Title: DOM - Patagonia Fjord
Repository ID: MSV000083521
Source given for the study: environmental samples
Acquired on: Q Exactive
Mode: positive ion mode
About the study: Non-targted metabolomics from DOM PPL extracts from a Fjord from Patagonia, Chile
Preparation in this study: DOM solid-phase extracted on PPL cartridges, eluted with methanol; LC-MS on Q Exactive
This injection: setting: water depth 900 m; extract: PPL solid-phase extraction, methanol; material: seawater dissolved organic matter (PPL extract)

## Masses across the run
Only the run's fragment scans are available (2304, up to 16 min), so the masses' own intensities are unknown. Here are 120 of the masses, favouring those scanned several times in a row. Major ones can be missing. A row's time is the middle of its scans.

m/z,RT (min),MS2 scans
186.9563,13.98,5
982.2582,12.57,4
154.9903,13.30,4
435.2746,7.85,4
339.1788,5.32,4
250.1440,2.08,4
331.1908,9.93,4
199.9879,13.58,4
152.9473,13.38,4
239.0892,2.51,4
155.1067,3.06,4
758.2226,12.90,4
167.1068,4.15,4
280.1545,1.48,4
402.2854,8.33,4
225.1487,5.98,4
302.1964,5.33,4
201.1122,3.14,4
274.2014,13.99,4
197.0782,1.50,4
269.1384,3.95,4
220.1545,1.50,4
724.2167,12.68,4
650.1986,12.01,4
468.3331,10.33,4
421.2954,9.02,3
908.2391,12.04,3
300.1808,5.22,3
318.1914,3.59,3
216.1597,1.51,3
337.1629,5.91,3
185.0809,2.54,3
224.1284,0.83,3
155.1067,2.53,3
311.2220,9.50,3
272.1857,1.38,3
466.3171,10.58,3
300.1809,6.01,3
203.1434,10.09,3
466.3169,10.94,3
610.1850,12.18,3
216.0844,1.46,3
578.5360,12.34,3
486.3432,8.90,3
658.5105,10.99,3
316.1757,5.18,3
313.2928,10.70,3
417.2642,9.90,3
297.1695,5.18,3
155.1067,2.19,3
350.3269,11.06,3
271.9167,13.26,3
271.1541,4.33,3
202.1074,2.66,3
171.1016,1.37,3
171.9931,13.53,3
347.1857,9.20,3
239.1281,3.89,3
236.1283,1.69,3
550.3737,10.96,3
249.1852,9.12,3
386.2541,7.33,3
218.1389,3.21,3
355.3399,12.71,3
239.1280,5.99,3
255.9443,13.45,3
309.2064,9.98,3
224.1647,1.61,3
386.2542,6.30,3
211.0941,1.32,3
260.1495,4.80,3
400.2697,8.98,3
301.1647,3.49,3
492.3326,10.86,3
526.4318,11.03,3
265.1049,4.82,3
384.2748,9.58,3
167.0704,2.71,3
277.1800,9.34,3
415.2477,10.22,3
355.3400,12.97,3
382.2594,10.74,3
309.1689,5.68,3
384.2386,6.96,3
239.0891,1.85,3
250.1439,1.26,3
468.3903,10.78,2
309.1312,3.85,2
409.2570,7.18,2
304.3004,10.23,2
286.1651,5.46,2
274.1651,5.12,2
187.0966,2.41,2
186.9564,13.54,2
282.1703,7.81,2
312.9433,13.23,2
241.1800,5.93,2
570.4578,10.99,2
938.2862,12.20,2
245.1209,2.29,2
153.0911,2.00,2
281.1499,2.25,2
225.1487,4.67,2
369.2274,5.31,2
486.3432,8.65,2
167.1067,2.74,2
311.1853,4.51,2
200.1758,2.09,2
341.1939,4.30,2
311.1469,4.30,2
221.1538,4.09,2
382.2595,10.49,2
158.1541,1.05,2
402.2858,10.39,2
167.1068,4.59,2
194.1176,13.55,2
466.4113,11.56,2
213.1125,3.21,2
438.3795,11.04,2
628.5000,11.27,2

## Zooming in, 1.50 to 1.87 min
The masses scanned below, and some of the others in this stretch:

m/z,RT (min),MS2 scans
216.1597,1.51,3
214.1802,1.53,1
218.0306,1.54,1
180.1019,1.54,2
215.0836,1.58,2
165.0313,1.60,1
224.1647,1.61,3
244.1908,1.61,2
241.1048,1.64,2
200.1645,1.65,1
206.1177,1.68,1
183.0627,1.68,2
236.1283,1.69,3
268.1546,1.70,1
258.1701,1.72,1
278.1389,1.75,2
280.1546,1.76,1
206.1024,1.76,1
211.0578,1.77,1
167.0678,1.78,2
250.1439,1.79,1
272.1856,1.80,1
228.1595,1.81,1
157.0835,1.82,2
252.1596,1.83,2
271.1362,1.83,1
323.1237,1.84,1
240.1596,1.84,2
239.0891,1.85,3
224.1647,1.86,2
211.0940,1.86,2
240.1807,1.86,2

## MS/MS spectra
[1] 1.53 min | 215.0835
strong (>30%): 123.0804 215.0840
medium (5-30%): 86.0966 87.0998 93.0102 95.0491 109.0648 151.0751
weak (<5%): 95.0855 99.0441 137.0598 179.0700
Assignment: Low-mass fragments fit 109.0648 C7H9O+, 95.0491 C6H7O+, 86.0966 C5H12N+.

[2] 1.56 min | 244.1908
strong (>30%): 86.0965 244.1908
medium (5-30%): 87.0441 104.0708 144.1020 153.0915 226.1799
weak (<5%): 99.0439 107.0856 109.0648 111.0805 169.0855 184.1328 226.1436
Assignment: The ion is C13H26NO3+. (p = 1.00).
Fragment ions:
  86.0965 C5H12N+
  87.0441 C4H7O2+
  104.0708 C4H10NO2+
  144.1020 C7H14NO2+
  226.1799 C13H24NO2+ (loss of H2O)
  244.1908 C13H26NO3+ (precursor)

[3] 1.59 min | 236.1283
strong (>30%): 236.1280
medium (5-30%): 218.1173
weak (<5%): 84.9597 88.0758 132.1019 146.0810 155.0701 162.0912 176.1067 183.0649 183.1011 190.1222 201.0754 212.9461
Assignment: The ion is C13H18NO3+. (p = 0.99).
Fragment ions:
  88.0758 C4H10NO+
  132.1019 C6H14NO2+
  146.0810 C6H12NO3+ (loss of C7H6)
  155.0701 C8H11O3+ (loss of C5H7N)
  162.0912 C10H12NO+ (loss of C3H6O2)
  176.1067 C11H14NO+ (loss of C2H4O2)
  183.1011 C10H15O3+ (loss of C3H3N)
  190.1222 C12H16NO+ (loss of CH2O2)
  218.1173 C13H16NO2+ (loss of H2O)
  236.1280 C13H18NO3+ (precursor)
Ranked candidates for C13H17NO3 [M+H]+:
  O=C1C=C2CC(O)C3CC2(O1)C1CCCCN31, p=0.04
  O=C1C=C2C3CCCC2(O1)C1CCCCN1O3, p=0.04
  Virosine B, O=C1C=C2CC3C(O)CC2(O1)C1CCCCN31, p=0.04
  not listed, p=0.88

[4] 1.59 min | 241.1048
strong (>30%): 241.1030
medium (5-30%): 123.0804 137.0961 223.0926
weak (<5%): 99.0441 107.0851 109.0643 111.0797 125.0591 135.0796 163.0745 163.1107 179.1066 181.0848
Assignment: Low-mass fragments fit 107.0851 C8H11+, 99.0441 C5H7O2+.

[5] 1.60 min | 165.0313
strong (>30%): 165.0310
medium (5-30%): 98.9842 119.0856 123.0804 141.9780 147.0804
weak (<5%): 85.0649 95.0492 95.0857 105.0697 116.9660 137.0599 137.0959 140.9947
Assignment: Neutral losses: HPO3 to 85.0649. Low-mass fragments fit 85.0649 C5H9O+.

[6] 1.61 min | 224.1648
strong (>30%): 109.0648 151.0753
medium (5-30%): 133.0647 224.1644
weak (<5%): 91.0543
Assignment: The ion is C13H22NO2+. (p = 1.00).
Fragment ions:
  109.0648 C7H9O+
  151.0753 C9H11O2+ (loss of C4H11N)
  224.1644 C13H22NO2+ (precursor)

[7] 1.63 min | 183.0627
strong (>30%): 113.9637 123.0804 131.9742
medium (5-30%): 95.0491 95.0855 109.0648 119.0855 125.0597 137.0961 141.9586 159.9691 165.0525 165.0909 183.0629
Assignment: Tentative composition C7H12NaO4+. A better scan would help confirm this. Much of the strong signal is not assigned to this ion.

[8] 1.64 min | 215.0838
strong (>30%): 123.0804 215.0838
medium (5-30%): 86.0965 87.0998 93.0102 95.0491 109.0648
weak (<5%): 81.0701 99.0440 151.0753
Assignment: Low-mass fragments fit 109.0648 C7H9O+, 95.0491 C6H7O+, 86.0965 C5H12N+.

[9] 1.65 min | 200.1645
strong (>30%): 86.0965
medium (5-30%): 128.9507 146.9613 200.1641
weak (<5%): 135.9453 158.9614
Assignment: Tentative formulas, best first: C11H22NO2+, score 0.27. Low-mass fragments fit 86.0965 C5H12N+.

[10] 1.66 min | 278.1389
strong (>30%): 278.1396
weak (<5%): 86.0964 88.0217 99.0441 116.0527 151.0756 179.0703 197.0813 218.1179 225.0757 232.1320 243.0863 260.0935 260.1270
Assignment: The ion is C15H20NO4+. (p = 1.00).
Fragment ions:
  86.0964 C5H12N+
  99.0441 C5H7O2+
  151.0756 C9H11O2+
  179.0703 C10H11O3+ (loss of C5H9NO)
  197.0813 C10H13O4+ (loss of C5H7N)
  218.1179 C13H16NO2+ (loss of C2H4O2)
  278.1396 C15H20NO4+ (precursor)

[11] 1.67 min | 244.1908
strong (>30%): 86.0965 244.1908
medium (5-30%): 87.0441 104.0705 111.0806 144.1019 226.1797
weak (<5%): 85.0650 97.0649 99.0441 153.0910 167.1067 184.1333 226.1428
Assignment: The ion is C13H26NO3+. (p = 1.00).
Fragment ions:
  86.0965 C5H12N+
  87.0441 C4H7O2+
  104.0705 C4H10NO2+
  111.0806 C7H11O+
  144.1019 C7H14NO2+
  226.1797 C13H24NO2+ (loss of H2O)
  244.1908 C13H26NO3+ (precursor)

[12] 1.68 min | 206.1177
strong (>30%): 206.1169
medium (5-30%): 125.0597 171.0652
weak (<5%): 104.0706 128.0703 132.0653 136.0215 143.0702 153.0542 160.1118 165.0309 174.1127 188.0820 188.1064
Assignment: Tentative composition C12H16NO2+. (p = 0.65).
Fragment ions:
  104.0706 C4H10NO2+
  125.0597 C7H9O2+ (loss of C5H7N)
  128.0703 C6H10NO2+ (loss of C6H6)
  160.1118 C11H14N+ (loss of CH2O2)
  188.1064 C12H14NO+ (loss of H2O)
  206.1169 C12H16NO2+ (precursor)

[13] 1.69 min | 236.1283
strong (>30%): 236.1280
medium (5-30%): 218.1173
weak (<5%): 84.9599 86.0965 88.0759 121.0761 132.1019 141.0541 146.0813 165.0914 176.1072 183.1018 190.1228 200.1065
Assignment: The ion is C13H18NO3+. (p = 0.99).
Fragment ions:
  86.0965 C5H12N+
  88.0759 C4H10NO+
  132.1019 C6H14NO2+
  141.0541 C7H9O3+ (loss of C6H9N)
  146.0813 C6H12NO3+ (loss of C7H6)
  165.0914 C10H13O2+ (loss of C3H5NO)
  176.1072 C11H14NO+ (loss of C2H4O2)
  183.1018 C10H15O3+ (loss of C3H3N)
  190.1228 C12H16NO+ (loss of CH2O2)
  200.1065 C13H14NO+ (loss of 2 H2O)
  218.1173 C13H16NO2+ (loss of H2O)
  236.1280 C13H18NO3+ (precursor)

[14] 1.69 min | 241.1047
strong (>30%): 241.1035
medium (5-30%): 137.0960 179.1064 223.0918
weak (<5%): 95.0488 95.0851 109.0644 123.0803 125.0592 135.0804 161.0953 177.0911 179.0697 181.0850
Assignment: Low-mass fragments fit 95.0851 C7H11+.

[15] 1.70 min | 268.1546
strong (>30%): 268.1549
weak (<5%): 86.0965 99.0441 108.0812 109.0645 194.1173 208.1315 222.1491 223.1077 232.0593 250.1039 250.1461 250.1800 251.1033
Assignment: Tentative composition C14H22NO4+. (p = 0.84).
Fragment ions:
  86.0965 C5H12N+
  99.0441 C5H7O2+
  108.0812 C7H10N+
  109.0645 C7H9O+
  194.1173 C11H16NO2+ (loss of C3H6O2)
  222.1491 C13H20NO2+ (loss of CH2O2)
  268.1549 C14H22NO4+ (precursor)

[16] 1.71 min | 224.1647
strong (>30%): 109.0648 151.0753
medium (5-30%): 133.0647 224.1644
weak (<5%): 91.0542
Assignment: The ion is C13H22NO2+. (p = 1.00).
Fragment ions:
  109.0648 C7H9O+
  151.0753 C9H11O2+ (loss of C4H11N)
  224.1644 C13H22NO2+ (precursor)

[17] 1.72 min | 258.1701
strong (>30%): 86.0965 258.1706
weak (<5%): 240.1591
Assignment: The ion is C13H24NO4+. (p = 0.99).
Fragment ions:
  86.0965 C5H12N+
  258.1706 C13H24NO4+ (precursor)

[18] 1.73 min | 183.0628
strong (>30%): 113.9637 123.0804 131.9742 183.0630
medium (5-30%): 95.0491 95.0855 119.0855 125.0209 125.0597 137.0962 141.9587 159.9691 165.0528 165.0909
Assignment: Tentative composition C7H12NaO4+. A better scan would help confirm this. Much of the strong signal is not assigned to this ion.

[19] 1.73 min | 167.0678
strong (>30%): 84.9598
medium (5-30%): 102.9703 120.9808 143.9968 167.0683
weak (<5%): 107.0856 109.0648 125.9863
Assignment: Tentative composition C7H12NaO3+. Much of the strong signal is not assigned to this ion.

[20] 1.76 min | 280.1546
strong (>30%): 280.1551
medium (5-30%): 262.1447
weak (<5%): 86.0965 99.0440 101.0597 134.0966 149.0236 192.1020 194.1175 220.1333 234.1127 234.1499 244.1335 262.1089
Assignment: The ion is C15H22NO4+. (p = 0.99).
Fragment ions:
  86.0965 C5H12N+
  99.0440 C5H7O2+
  101.0597 C5H9O2+
  134.0966 C9H12N+
  149.0236 C8H5O3+
  192.1020 C11H14NO2+ (loss of C4H8O2)
  194.1175 C11H16NO2+ (loss of C4H6O2)
  220.1333 C13H18NO2+ (loss of C2H4O2)
  234.1127 C13H16NO3+ (loss of C2H6O)
  234.1499 C14H20NO2+ (loss of CH2O2)
  244.1335 C15H18NO2+ (loss of 2 H2O)
  262.1447 C15H20NO3+ (loss of H2O)
  280.1551 C15H22NO4+ (precursor)

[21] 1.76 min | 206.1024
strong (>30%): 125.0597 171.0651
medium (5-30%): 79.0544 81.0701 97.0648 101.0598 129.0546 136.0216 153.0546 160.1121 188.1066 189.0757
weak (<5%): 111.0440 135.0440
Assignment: Likely formula C8H12O5 ([M+NH4]+, ion C8H16NO5+). (p = 0.98).
Fragment ions:
  79.0544 C6H7+
  81.0701 C6H9+
  97.0648 C6H9O+
  101.0598 C5H9O2+
  111.0440 C6H7O2+
  125.0597 C7H9O2+
  129.0546 C6H9O3+ (loss of C2H7NO2)
  135.0440 C8H7O2+
  153.0546 C8H9O3+ (loss of 2 H2O + NH3)
  171.0651 C8H11O4+ (loss of H2O + NH3)
  189.0757 C8H13O5+ (loss of NH3)

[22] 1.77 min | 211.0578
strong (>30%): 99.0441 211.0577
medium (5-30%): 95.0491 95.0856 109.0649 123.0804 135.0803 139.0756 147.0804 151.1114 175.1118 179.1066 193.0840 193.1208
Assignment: Appears at about the same time as scan 21, and the two masses fit one molecule, C8H12O5, as [M+NH4]+ there and [M+Na]+ here. The ion is then C8H12NaO5+.

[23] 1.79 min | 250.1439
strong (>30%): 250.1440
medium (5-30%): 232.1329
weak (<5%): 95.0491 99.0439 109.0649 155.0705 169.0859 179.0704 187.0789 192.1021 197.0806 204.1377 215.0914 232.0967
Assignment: The ion is C14H20NO3+. (p = 0.99).
Fragment ions:
  95.0491 C6H7O+
  99.0439 C5H7O2+
  109.0649 C7H9O+
  155.0705 C8H11O3+ (loss of C6H9N)
  169.0859 C9H13O3+ (loss of C5H7N)
  179.0704 C10H11O3+ (loss of C4H9N)
  192.1021 C11H14NO2+ (loss of C3H6O)
  204.1377 C13H18NO+ (loss of CH2O2)
  232.1329 C14H18NO2+ (loss of H2O)
  250.1440 C14H20NO3+ (precursor)

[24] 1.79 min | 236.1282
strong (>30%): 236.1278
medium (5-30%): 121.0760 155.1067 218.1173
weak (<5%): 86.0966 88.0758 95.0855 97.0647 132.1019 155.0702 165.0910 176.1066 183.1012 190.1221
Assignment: The ion is C13H18NO3+. (p = 0.99).
Fragment ions:
  86.0966 C5H12N+
  88.0758 C4H10NO+
  95.0855 C7H11+
  97.0647 C6H9O+
  132.1019 C6H14NO2+
  155.0702 C8H11O3+ (loss of C5H7N)
  155.1067 C9H15O2+ (loss of C4H3NO)
  165.0910 C10H13O2+ (loss of C3H5NO)
  176.1066 C11H14NO+ (loss of C2H4O2)
  183.1012 C10H15O3+ (loss of C3H3N)
  190.1221 C12H16NO+ (loss of CH2O2)
  218.1173 C13H16NO2+ (loss of H2O)
  236.1278 C13H18NO3+ (precursor)

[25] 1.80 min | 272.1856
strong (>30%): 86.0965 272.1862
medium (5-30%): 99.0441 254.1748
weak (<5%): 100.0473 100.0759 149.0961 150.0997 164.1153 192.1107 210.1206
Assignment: The ion is C14H26NO4+. (p = 0.99).
Fragment ions:
  86.0965 C5H12N+
  99.0441 C5H7O2+
  254.1748 C14H24NO3+ (loss of H2O)
  272.1862 C14H26NO4+ (precursor)

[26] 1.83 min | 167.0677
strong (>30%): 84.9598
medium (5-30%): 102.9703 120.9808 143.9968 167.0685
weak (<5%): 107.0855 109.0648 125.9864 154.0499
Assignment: Tentative composition C7H12NaO3+. Much of the strong signal is not assigned to this ion.

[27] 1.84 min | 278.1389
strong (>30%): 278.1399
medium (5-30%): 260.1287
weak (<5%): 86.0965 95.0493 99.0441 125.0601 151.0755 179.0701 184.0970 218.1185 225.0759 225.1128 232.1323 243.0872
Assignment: The ion is C15H20NO4+. (p = 0.97).
Fragment ions:
  86.0965 C5H12N+
  95.0493 C6H7O+
  99.0441 C5H7O2+
  125.0601 C7H9O2+
  151.0755 C9H11O2+
  179.0701 C10H11O3+ (loss of C5H9NO)
  184.0970 C9H14NO3+ (loss of C6H6O)
  218.1185 C13H16NO2+ (loss of C2H4O2)
  225.1128 C12H17O4+ (loss of C3H3N)
  232.1323 C14H18NO2+ (loss of CH2O2)
  260.1287 C15H18NO3+ (loss of H2O)
  278.1399 C15H20NO4+ (precursor)

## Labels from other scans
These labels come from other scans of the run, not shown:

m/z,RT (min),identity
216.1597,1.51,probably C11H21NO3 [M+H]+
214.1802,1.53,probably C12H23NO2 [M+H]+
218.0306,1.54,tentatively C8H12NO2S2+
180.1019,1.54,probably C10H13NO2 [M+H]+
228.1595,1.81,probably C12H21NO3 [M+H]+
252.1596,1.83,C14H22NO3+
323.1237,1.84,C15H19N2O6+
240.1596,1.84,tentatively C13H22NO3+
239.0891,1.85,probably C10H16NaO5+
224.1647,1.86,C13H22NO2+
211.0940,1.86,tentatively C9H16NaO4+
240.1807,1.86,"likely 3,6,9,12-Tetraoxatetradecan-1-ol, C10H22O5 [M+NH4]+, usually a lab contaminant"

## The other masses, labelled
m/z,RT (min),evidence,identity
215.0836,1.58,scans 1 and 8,unknown
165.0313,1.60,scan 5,unknown
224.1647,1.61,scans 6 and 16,C13H22NO2+
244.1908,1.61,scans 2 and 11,C13H26NO3+
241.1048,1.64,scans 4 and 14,unknown
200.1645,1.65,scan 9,unknown
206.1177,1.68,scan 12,tentatively C12H16NO2+
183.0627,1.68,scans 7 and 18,tentatively C7H12NaO4+ (the spectrum may be mixed)
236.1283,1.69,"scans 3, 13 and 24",C13H18NO3+
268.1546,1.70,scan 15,tentatively C14H22NO4+
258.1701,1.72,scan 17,C13H24NO4+
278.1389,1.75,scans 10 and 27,C15H20NO4+
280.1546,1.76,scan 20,C15H22NO4+
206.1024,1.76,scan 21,probably C8H12O5 [M+NH4]+
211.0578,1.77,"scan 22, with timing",probably [M+Na]+ of the molecule that gives 206.1024 (C8H12O5)
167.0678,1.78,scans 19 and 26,tentatively C7H12NaO3+ (the spectrum may be mixed)
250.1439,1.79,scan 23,C14H20NO3+
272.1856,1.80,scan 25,C14H26NO4+
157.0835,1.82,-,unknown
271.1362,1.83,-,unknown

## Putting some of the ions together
- At 1.76 min, 2 masses probably come from one molecule, C8H12O5: 206.1024 [M+NH4]+ and 211.0578 [M+Na]+.